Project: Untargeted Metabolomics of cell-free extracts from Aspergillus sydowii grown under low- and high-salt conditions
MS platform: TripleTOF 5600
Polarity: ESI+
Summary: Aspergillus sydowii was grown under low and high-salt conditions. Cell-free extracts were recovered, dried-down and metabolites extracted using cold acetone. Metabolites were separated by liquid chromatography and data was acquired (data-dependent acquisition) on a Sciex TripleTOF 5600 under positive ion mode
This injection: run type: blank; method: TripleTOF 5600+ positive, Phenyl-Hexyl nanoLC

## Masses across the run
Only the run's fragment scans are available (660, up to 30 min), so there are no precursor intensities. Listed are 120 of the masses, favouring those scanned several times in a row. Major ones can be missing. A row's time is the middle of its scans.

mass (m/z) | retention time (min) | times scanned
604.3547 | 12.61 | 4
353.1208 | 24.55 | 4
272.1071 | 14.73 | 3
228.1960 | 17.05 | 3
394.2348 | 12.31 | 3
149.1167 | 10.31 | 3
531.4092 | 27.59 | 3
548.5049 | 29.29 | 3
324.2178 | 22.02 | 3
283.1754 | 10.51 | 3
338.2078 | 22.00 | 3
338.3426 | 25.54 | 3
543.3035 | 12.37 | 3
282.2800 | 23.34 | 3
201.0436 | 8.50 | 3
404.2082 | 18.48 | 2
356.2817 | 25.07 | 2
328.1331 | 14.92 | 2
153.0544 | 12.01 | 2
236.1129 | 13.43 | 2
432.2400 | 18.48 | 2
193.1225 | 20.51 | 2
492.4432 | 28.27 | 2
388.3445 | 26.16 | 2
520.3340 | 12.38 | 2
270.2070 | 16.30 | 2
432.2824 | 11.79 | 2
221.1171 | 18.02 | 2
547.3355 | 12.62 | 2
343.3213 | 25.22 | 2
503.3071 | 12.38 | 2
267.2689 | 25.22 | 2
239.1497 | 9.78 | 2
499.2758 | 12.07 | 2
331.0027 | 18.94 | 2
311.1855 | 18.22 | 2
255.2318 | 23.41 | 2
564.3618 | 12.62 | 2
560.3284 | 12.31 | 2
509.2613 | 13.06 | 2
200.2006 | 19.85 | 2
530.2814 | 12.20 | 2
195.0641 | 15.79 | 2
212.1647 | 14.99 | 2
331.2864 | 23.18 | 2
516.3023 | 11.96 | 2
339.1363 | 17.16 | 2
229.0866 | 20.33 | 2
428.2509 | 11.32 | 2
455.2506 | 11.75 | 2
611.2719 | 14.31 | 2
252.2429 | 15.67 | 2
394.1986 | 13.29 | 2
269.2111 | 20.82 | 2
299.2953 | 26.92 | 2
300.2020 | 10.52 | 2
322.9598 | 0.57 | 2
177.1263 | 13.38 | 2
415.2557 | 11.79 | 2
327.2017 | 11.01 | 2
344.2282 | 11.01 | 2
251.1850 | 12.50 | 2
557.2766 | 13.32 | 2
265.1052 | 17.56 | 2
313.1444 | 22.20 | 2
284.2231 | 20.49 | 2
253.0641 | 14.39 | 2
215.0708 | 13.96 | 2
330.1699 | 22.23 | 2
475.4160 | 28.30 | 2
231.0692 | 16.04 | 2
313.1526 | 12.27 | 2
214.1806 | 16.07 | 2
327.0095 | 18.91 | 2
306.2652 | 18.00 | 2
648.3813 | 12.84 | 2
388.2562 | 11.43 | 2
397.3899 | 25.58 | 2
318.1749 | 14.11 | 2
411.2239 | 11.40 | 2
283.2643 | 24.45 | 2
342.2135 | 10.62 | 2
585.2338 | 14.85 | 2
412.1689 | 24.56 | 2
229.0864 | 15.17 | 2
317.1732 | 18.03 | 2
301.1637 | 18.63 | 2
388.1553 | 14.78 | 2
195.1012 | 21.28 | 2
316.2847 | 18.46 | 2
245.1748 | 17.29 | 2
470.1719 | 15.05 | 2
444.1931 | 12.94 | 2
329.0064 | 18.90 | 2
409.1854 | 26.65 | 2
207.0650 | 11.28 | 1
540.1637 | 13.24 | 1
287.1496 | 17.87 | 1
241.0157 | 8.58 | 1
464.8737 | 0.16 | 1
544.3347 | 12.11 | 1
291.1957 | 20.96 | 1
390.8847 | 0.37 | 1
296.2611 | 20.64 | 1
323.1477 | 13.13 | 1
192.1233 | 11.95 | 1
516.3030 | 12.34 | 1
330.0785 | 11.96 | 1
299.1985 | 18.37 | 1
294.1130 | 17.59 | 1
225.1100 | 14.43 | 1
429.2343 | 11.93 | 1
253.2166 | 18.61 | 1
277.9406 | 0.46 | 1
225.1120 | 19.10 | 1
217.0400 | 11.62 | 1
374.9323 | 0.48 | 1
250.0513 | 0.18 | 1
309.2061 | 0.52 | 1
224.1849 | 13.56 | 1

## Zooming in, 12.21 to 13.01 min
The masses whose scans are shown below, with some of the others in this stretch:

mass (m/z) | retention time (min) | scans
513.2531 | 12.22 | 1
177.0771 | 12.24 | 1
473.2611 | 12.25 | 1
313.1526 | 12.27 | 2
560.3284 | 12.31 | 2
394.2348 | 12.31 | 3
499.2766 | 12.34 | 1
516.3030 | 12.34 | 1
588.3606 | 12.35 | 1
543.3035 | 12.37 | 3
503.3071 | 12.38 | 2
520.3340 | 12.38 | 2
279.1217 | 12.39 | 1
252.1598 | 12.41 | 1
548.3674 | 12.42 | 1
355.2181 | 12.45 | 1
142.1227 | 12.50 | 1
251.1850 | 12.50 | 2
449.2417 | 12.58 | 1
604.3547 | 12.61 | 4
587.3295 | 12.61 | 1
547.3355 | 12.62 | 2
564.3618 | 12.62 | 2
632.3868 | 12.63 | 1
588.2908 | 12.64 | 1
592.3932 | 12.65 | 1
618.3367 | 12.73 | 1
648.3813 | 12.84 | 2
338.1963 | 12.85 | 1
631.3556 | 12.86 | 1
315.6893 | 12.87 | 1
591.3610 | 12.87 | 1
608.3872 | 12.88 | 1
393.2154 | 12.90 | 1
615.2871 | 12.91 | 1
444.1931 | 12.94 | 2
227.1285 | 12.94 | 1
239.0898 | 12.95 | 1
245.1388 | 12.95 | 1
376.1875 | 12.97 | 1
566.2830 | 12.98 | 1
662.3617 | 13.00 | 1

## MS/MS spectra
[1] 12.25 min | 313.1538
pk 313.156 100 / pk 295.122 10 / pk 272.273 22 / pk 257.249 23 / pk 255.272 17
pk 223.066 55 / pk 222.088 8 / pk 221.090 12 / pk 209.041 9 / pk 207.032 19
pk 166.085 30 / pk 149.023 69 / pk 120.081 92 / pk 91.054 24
Ion formula probably C18H21N2O3+. The call may need more than this one scan.

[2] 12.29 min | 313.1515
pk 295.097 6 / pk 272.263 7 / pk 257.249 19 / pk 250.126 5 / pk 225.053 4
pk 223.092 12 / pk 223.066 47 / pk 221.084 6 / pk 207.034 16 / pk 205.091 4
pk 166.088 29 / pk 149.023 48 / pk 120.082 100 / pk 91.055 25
Small ions: 120.082 C8H10N+, 91.055 C7H7+. Formula: undetermined. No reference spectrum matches.

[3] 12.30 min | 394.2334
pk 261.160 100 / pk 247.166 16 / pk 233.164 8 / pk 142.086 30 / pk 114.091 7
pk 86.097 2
C20H32N3O5+; most likely C20H31N3O5 as [M+H]+. No structure assigned.
Peak assignments: 114.091: C6H12NO+; 142.086: C7H12NO2+; 233.164: C14H21N2O+; 247.166: C11H23N2O4+; 261.160: C15H21N2O2+

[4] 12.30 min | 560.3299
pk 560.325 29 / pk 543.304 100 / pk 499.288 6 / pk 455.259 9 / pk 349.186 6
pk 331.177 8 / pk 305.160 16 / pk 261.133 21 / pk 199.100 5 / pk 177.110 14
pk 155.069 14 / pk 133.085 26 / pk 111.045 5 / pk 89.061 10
Ion formula probably C24H50NO13+.
Peak assignments: 89.061: C4H9O2+; 111.045: C6H7O2+; 133.085: C6H13O3+; 261.133: C12H21O6+; 305.160: C14H25O7+; 543.304: C24H47O13+ loss of NH3; 560.325: C24H50NO13+ (precursor)

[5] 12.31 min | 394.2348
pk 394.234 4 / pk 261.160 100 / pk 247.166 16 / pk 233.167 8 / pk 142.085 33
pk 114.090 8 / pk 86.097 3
C20H32N3O5+; most likely C20H31N3O5 as [M+H]+. No structure assigned.
Peak assignments: 233.167: C14H21N2O+; 247.166: C11H23N2O4+; 261.160: C15H21N2O2+; 394.234: C20H32N3O5+ (precursor)

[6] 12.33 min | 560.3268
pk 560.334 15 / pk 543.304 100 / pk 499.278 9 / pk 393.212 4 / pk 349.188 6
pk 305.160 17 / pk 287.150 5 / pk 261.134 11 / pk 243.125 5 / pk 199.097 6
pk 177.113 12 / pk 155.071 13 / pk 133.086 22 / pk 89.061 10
Ion formula probably C24H50NO13+.
Peak assignments: 89.061: C4H9O2+; 133.086: C6H13O3+; 155.071: C8H11O3+; 177.113: C8H17O4+; 199.097: C10H15O4+; 243.125: C12H19O5+; 261.134: C12H21O6+; 287.150: C14H23O6+; 305.160: C14H25O7+; 499.278: C22H43O12+ loss of C2H7NO; 543.304: C24H47O13+ loss of NH3; 560.334: C24H50NO13+ (precursor)
Possible structures for C24H46O13 [M+NH4]+ (probability): OCCOCCOCCOCCOCCOC1COC2C(OCCOCCOCCOCCO)COC12 (in silico) 9%; OCCOCCOCCOCCOCCOC=COC=COCCOCCOCCOCCOCCO (in silico) 4%; O=C(O)CCCCC(=O)OCCOCCOCCOCCOCCOCCOCCOCCOCCO 3%; something else 84%

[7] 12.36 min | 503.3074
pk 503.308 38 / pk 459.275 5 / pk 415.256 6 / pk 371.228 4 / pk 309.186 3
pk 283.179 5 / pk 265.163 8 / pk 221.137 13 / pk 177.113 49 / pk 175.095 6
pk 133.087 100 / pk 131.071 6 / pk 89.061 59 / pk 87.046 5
[M+H]+, C22H46O12, OCCOCCOCCOCCOCCOCCOCCOCCOCCOCCOCCO, undecaethylene glycol [level 2].
Peak assignments: 87.046: C4H7O2+; 89.061: C4H9O2+; 131.071: C6H11O3+; 133.087: C6H13O3+; 177.113: C8H17O4+; 503.308: C22H47O12+ (precursor)

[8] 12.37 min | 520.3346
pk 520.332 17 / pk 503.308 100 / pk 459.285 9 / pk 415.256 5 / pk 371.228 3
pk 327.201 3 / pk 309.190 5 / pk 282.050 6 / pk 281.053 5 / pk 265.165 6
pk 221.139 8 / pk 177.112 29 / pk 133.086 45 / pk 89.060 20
Appears at about the same time as scan 7, and together they fit one molecule, C22H46O12, as [M+H]+ there and [M+NH4]+ here. Likely undecaethylene glycol, OCCOCCOCCOCCOCCOCCOCCOCCOCCOCCOCCO (C22H46O12, [M+NH4]+).
Peak assignments: 89.060: C4H9O2+; 133.086: C6H13O3+; 177.112: C8H17O4+; 221.139: C10H21O5+; 265.165: C12H25O6+; 415.256: C18H39O10+; 459.285: C20H43O11+ loss of C2H7NO; 503.308: C22H47O12+ loss of NH3; 520.332: C22H50NO12+ (precursor)
Possible structures for C22H46O12 [M+NH4]+ (probability): undecaethylene glycol, OCCOCCOCCOCCOCCOCCOCCOCCOCCOCCOCCO 84%; something else 16%

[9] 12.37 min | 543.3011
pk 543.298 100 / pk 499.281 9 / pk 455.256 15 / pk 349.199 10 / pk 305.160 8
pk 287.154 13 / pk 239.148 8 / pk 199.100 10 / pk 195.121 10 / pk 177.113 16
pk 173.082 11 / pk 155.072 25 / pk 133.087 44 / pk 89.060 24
Small ions: 89.060 C4H9O2+. Formula: undetermined. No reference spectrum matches.

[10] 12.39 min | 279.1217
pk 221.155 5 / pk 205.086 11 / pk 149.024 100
Formula candidates: C15H19O5+, score 0.36. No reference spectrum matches.

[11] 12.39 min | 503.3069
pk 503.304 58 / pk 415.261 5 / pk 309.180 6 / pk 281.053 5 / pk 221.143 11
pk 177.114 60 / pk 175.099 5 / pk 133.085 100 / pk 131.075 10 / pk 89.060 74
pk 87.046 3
Neutral formula C22H46O12 ([M+H]+); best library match undecaethylene glycol, SMILES OCCOCCOCCOCCOCCOCCOCCOCCOCCOCCOCCO. A positional isomer or stereoisomer could give the same spectrum.
Peak assignments: 89.060: C4H9O2+; 133.085: C6H13O3+; 175.099: C8H15O4+; 177.114: C8H17O4+; 503.304: C22H47O12+ (precursor)

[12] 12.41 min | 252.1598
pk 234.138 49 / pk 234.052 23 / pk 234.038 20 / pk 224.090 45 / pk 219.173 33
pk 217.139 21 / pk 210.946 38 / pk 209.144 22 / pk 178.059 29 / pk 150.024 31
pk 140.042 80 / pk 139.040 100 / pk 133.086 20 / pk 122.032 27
Formula: undetermined. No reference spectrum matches.

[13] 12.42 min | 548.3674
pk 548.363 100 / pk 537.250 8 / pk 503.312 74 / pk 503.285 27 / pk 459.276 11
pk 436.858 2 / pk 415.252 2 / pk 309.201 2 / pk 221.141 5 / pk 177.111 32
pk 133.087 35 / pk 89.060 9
Losses from the precursor: C2H7N to 503.312. Small ions: 89.060 C4H9O2+. Formula: undetermined. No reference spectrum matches.

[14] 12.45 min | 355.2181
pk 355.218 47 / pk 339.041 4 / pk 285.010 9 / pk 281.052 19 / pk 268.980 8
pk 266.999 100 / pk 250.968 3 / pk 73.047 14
Reads as siloxane background ion.

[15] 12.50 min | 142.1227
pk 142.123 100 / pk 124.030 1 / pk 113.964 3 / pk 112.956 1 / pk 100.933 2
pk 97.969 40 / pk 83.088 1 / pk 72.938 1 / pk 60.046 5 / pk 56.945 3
Ion formula probably C8H16NO+.

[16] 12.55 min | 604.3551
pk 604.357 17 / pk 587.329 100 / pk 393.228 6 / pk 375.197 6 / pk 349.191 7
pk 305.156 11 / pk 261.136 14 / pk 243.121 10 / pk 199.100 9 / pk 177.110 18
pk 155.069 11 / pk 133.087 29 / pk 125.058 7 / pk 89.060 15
C26H54NO14+; most likely C26H50O14 as [M+NH4]+. No structure assigned.
Peak assignments: 89.060: C4H9O2+; 133.087: C6H13O3+; 261.136: C12H21O6+; 305.156: C21H21O2+; 587.329: C26H51O14+ loss of NH3; 604.357: C26H54NO14+ (precursor)

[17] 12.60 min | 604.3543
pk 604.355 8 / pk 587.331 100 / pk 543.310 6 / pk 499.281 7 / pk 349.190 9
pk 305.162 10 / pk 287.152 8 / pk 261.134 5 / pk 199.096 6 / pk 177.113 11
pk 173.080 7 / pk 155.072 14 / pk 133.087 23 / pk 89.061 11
C26H54NO14+; most likely C26H50O14 as [M+NH4]+. No structure assigned.
Peak assignments: 89.061: C4H9O2+; 133.087: C6H13O3+; 155.072: C8H11O3+; 177.113: C8H17O4+; 199.096: C10H15O4+; 261.134: C12H21O6+; 287.152: C14H23O6+; 305.162: C14H25O7+; 587.331: C26H51O14+ loss of NH3; 604.355: C26H54NO14+ (precursor)

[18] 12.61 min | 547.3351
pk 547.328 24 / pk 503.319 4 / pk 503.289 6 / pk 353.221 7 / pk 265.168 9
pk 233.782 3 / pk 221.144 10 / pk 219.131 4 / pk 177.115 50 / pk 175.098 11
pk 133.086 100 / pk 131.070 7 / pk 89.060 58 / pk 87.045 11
The ion is C24H51O13+. Class: Organooxygen compounds.
Peak assignments: 87.045: C4H7O2+; 89.060: C4H9O2+; 131.070: C6H11O3+; 133.086: C6H13O3+; 175.098: C8H15O4+; 265.168: C12H25O6+; 353.221: C16H33O8+

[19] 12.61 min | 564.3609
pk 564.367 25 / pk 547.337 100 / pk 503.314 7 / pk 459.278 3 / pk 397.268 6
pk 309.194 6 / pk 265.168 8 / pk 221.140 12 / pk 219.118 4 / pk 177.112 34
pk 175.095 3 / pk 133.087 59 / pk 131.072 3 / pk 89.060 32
C24H50O13, [M+NH4]+: dodecaethylene glycol or an isomer (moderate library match). O(CCO)CCOCCOCCOCCOCCOCCOCCOCCOCCOCCOCCO.
Peak assignments: 89.060: C4H9O2+; 131.072: C6H11O3+; 133.087: C6H13O3+; 177.112: C8H17O4+; 221.140: C10H21O5+; 309.194: C14H29O7+; 547.337: C24H51O13+ loss of NH3; 564.367: C24H54NO13+ (precursor)

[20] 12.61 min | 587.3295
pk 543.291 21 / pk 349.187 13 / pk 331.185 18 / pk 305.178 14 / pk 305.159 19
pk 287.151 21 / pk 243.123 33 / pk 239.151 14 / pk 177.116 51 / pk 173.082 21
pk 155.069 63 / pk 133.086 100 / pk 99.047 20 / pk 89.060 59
Comes out with scan 16, and together they fit one molecule, C26H50O14, as [M+NH4]+ there and [M+H]+ here. So this ion is probably C26H51O14+.
Peak assignments: 89.060: C4H9O2+; 133.086: C6H13O3+; 173.082: C8H13O4+; 239.151: C10H23O6+; 243.123: C12H19O5+; 287.151: C14H23O6+; 305.159: C14H25O7+; 305.178: C18H25O4+; 349.187: C16H29O8+

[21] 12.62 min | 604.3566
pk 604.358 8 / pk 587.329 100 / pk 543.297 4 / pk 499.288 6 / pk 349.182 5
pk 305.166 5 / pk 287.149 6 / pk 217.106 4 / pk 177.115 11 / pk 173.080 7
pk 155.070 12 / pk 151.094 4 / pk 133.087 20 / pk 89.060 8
C26H54NO14+; most likely C26H50O14 as [M+NH4]+. No structure assigned.
Peak assignments: 89.060: C4H9O2+; 133.087: C6H13O3+; 155.070: C8H11O3+; 287.149: C14H23O6+; 587.329: C26H51O14+ loss of NH3; 604.358: C26H54NO14+ (precursor)

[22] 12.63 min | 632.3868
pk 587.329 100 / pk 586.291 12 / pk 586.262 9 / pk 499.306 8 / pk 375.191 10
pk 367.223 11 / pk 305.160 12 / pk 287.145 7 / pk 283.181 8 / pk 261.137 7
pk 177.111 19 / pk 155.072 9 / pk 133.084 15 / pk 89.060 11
Losses from the precursor: C2H7N to 587.329. Small ions: 89.060 C4H9O2+. Formula: undetermined. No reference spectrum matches.

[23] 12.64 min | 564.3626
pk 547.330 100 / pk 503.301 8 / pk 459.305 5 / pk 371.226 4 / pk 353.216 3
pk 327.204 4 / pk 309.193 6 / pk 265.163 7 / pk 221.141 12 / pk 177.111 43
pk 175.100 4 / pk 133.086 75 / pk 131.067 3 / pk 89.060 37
Ion formula probably C24H54NO13+. This ion alone may not settle the call.

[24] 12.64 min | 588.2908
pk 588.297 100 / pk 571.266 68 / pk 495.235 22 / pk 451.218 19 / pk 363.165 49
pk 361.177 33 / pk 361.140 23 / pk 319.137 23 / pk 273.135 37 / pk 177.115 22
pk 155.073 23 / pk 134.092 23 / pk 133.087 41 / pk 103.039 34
Losses from the precursor: NH3 to 571.266. Small ions: 103.039 C4H7O3+. Formula candidates: C30H42N3O9+, score 0.19. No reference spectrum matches.

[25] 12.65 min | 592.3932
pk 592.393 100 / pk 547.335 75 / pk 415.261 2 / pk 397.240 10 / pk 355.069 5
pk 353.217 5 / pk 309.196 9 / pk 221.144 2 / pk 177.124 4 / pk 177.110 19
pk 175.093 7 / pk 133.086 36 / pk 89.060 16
C26H58NO13+; most likely C26H54O13 as [M+NH4]+. No structure assigned.
Peak assignments: 89.060: C4H9O2+; 133.086: C6H13O3+; 547.335: C24H51O13+ loss of C2H7N; 592.393: C26H58NO13+ (precursor)
Possible structures for C26H54O13 [M+NH4]+ (probability): CCOCCOCCOCCOCCOCCOCCOCCOCCOCCOCCOCCOCCO 45%; OCCOCCOCCOCCOCCOCCCCOCCOCCOCCOCCOCCOCCO 22%; something else 33%

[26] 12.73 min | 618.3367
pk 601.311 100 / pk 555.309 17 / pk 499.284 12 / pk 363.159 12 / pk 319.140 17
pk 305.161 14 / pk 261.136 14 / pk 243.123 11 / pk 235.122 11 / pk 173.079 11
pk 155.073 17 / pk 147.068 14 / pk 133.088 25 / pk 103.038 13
Losses from the precursor: NH3 to 601.311. Formula candidates: C32H48N3O9+, score 0.14; C36H45FN3O5+, score 0.11. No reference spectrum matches.

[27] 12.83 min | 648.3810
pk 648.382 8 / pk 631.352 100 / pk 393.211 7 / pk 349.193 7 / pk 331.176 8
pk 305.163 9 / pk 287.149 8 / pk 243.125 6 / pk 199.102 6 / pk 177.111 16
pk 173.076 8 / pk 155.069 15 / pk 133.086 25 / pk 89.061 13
C28H58NO15+; most likely C28H54O15 as [M+NH4]+. No structure assigned.
Peak assignments: 89.061: C4H9O2+; 133.086: C6H13O3+; 243.125: C12H19O5+; 287.149: C14H23O6+; 305.163: C14H25O7+; 331.176: C16H27O7+; 631.352: C28H55O15+ loss of NH3; 648.382: C28H58NO15+ (precursor)
Possible structures for C28H54O15 [M+NH4]+ (probability): OCCOCCOCCOCCOCCOCCOC1COC2C(OCCOCCOCCOCCOCCO)COC12 (in silico) 8%; O=C(O)CCCCC(=O)OCCOCCOCCOCCOCCOCCOCCOCCOCCOCCOCCO 5%; something else 87%

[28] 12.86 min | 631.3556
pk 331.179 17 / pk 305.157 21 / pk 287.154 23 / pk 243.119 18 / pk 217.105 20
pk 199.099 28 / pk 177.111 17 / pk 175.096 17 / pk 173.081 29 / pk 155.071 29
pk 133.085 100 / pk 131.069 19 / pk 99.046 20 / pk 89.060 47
Comes out with scan 27, and together they fit one molecule, C28H54O15, as [M+NH4]+ there and [M+H]+ here. The ion is then C28H55O15+.

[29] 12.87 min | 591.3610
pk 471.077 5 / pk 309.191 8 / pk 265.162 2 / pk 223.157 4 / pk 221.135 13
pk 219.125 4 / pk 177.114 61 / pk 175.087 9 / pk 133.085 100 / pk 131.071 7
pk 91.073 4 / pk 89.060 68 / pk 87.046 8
[M+H]+ of C26H54O14: HO-PEG13-OH, OCCOCCOCCOCCOCCOCCOCCOCCOCCOCCOCCOCCOCCO.
Peak assignments: 87.046: C4H7O2+; 89.060: C4H9O2+; 131.071: C6H11O3+; 177.114: C8H17O4+; 219.125: C10H19O5+; 221.135: C17H17+; 309.191: C14H29O7+
Possible structures for C26H54O14 [M+H]+ (probability): HO-PEG13-OH, OCCOCCOCCOCCOCCOCCOCCOCCOCCOCCOCCOCCOCCO 93%; something else 7%

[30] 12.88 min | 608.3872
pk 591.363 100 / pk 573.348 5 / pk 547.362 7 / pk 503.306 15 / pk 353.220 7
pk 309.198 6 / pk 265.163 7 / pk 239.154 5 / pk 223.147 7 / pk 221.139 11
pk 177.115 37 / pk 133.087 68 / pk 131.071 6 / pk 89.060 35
Elutes with scan 29, and together they fit one molecule, C26H54O14, as [M+H]+ there and [M+NH4]+ here. That would make the ion C26H58NO14+.
Peak assignments: 89.060: C4H9O2+; 131.071: C6H11O3+; 133.087: C6H13O3+; 221.139: C10H21O5+; 503.306: C22H47O12+; 573.348: C26H53O13+ loss of H2O + NH3; 591.363: C26H55O14+ loss of NH3

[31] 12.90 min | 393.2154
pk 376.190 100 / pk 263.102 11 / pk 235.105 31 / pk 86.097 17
Losses from the precursor: NH3 to 376.190. Formula candidates: C19H29N4O5+, score 0.51. Assuming C19H29N4O5+: fragment formulas: 376.190 C19H26N3O5+, 263.102 C13H15N2O4+, 235.105 C7H15N4O5+, 86.097 C5H12N+. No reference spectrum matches.

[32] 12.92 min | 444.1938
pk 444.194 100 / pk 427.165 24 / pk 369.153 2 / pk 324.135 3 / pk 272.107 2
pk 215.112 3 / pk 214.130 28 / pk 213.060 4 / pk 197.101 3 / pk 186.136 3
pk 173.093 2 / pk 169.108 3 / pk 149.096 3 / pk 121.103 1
C18H30N5O6S+; most likely C18H29N5O6S as [M+H]+. No structure assigned.
Peak assignments: 169.108: C7H13N4O+; 173.093: C7H13N2O3+; 186.136: C7H16N5O+; 197.101: C11H17OS+; 213.060: C10H13O3S+; 214.130: C8H16N5O2+; 215.112: C11H19O2S+; 272.107: C11H18N3O3S+; 324.135: C10H22N5O5S+; 427.165: C18H27N4O6S+ loss of NH3; 444.194: C18H30N5O6S+ (precursor)

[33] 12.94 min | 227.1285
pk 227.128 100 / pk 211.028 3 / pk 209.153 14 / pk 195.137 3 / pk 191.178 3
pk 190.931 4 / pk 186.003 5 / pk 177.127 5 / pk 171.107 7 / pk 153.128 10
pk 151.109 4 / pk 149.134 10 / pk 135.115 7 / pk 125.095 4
Ion formula probably C12H19O4+.

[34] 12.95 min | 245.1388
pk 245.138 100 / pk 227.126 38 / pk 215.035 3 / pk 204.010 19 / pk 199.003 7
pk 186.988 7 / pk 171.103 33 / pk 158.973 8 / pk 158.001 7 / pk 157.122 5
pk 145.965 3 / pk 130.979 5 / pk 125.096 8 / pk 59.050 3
Ion formula probably C12H21O5+.

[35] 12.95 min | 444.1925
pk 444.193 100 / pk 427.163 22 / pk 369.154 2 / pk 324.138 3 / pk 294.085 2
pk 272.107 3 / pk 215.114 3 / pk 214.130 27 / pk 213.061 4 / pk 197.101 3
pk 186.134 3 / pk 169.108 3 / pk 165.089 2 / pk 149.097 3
C18H30N5O6S+; most likely C18H29N5O6S as [M+H]+. No structure assigned.
Peak assignments: 149.097: C10H13O+; 165.089: C5H13N2O4+; 169.108: C7H13N4O+; 186.134: C7H16N5O+; 197.101: C11H17OS+; 214.130: C8H16N5O2+; 215.114: C8H15N4O3+; 272.107: C11H18N3O3S+; 294.085: C11H12N5O5+; 427.163: C18H27N4O6S+ loss of NH3; 444.193: C18H30N5O6S+ (precursor)

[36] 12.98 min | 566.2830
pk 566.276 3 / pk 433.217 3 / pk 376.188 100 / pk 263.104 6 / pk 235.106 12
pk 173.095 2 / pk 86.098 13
Ion formula probably C26H40N5O9+.
Peak assignments: 86.098: C5H12N+; 235.106: C7H15N4O5+; 263.104: C13H15N2O4+
Possible structures for C26H39N5O9 [M+H]+ (probability): CC(C)CC(NC(=O)C(Cc1ccccc1)NC(=O)C(N)CC(=O)O)C(=O)NC(C)C(=O)NC(C(=O)O)C(C)O (in silico) 11%; something else 89%

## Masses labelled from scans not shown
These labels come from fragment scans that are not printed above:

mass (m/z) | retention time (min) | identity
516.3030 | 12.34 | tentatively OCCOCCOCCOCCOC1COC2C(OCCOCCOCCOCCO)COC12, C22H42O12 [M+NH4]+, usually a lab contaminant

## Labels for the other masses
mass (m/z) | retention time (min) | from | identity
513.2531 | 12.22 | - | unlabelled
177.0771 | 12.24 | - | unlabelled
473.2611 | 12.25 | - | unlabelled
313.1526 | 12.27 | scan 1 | tentatively C18H21N2O3+
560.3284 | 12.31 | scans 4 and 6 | tentatively C24H50NO13+, in a PEG-type series, so probably a contaminant
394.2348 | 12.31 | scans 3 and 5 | probably C20H31N3O5 [M+H]+
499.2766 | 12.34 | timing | probably [M+H]+ of the molecule that gives 516.3030 (tentatively OCCOCCOCCOCCOC1COC2C(OCCOCCOCCOCCO)COC12), usually a lab contaminant
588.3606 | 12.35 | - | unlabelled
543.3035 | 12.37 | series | likely an ethoxylated polymer, one of a series 44.026 Da apart in neutral mass
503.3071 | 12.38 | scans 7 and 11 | putatively undecaethylene glycol, C22H46O12 [M+H]+, usually a lab contaminant
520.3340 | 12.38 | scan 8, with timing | probably [M+NH4]+ of the molecule that gives 503.3071 (putatively undecaethylene glycol), usually a lab contaminant
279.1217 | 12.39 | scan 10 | unlabelled
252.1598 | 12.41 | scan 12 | unlabelled
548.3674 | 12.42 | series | likely an ethoxylated polymer, one of a series 44.026 Da apart in neutral mass
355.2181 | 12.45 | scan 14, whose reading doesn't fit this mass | unlabelled
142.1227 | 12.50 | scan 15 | tentatively C8H16NO+
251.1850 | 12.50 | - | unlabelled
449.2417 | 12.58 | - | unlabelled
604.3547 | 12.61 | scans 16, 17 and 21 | probably C26H50O14 [M+NH4]+, in a PEG-type series, so probably a contaminant
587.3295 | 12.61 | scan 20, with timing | probably [M+H]+ of the molecule that gives 604.3547 (C26H50O14), in a PEG-type series, so probably a contaminant
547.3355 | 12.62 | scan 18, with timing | probably [M+H]+ of the molecule that gives 564.3618 (tentatively dodecaethylene glycol or an isomer), usually a lab contaminant
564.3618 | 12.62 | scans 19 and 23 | tentatively dodecaethylene glycol or an isomer, C24H50O13 [M+NH4]+, usually a lab contaminant
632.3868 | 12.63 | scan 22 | unlabelled
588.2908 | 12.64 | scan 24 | unlabelled
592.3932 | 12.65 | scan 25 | probably C26H54O13 [M+NH4]+, in a PEG-type series, so probably a contaminant
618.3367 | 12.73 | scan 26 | unlabelled
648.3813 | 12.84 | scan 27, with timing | probably [M+NH4]+ of the molecule that gives 631.3556 (C28H54O15), in a PEG-type series, so probably a contaminant
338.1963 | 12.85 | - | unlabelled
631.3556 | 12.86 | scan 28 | probably C28H54O15 [M+H]+, in a PEG-type series, so probably a contaminant
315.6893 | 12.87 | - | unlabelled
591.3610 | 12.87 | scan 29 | HO-PEG13-OH, C26H54O14 [M+H]+, usually a lab contaminant
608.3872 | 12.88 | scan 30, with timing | probably [M+NH4]+ of the molecule that gives 591.3610 (HO-PEG13-OH), usually a lab contaminant
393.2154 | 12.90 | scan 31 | unlabelled
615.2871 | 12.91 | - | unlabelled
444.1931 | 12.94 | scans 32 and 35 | probably C18H29N5O6S [M+H]+
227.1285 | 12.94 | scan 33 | tentatively C12H19O4+
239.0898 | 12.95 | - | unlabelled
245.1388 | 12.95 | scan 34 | tentatively C12H21O5+
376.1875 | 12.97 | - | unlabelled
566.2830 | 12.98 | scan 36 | tentatively C26H40N5O9+
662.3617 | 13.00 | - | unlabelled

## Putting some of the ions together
- At 12.34 min, 2 masses probably come from one molecule, tentatively OCCOCCOCCOCCOC1COC2C(OCCOCCOCCOCCO)COC12 (C22H42O12), usually a lab contaminant: 516.3030 [M+NH4]+ and 499.2766 [M+H]+.
- At 12.38 min, 2 masses probably come from one molecule, putatively undecaethylene glycol (C22H46O12), usually a lab contaminant: 503.3071 [M+H]+ and 520.3340 [M+NH4]+.
- At 12.61 min, 2 masses probably come from one molecule, C26H50O14, in a PEG-type series, so probably a contaminant: 604.3547 [M+NH4]+ and 587.3295 [M+H]+.
- At 12.62 min, 2 masses probably come from one molecule, tentatively dodecaethylene glycol or an isomer (C24H50O13), usually a lab contaminant: 564.3618 [M+NH4]+ and 547.3355 [M+H]+.
- At 12.86 min, 2 masses probably come from one molecule, C28H54O15, in a PEG-type series, so probably a contaminant: 631.3556 [M+H]+ and 648.3813 [M+NH4]+.
- At 12.87 min, 2 masses probably come from one molecule, HO-PEG13-OH (C26H54O14), usually a lab contaminant: 591.3610 [M+H]+ and 608.3872 [M+NH4]+.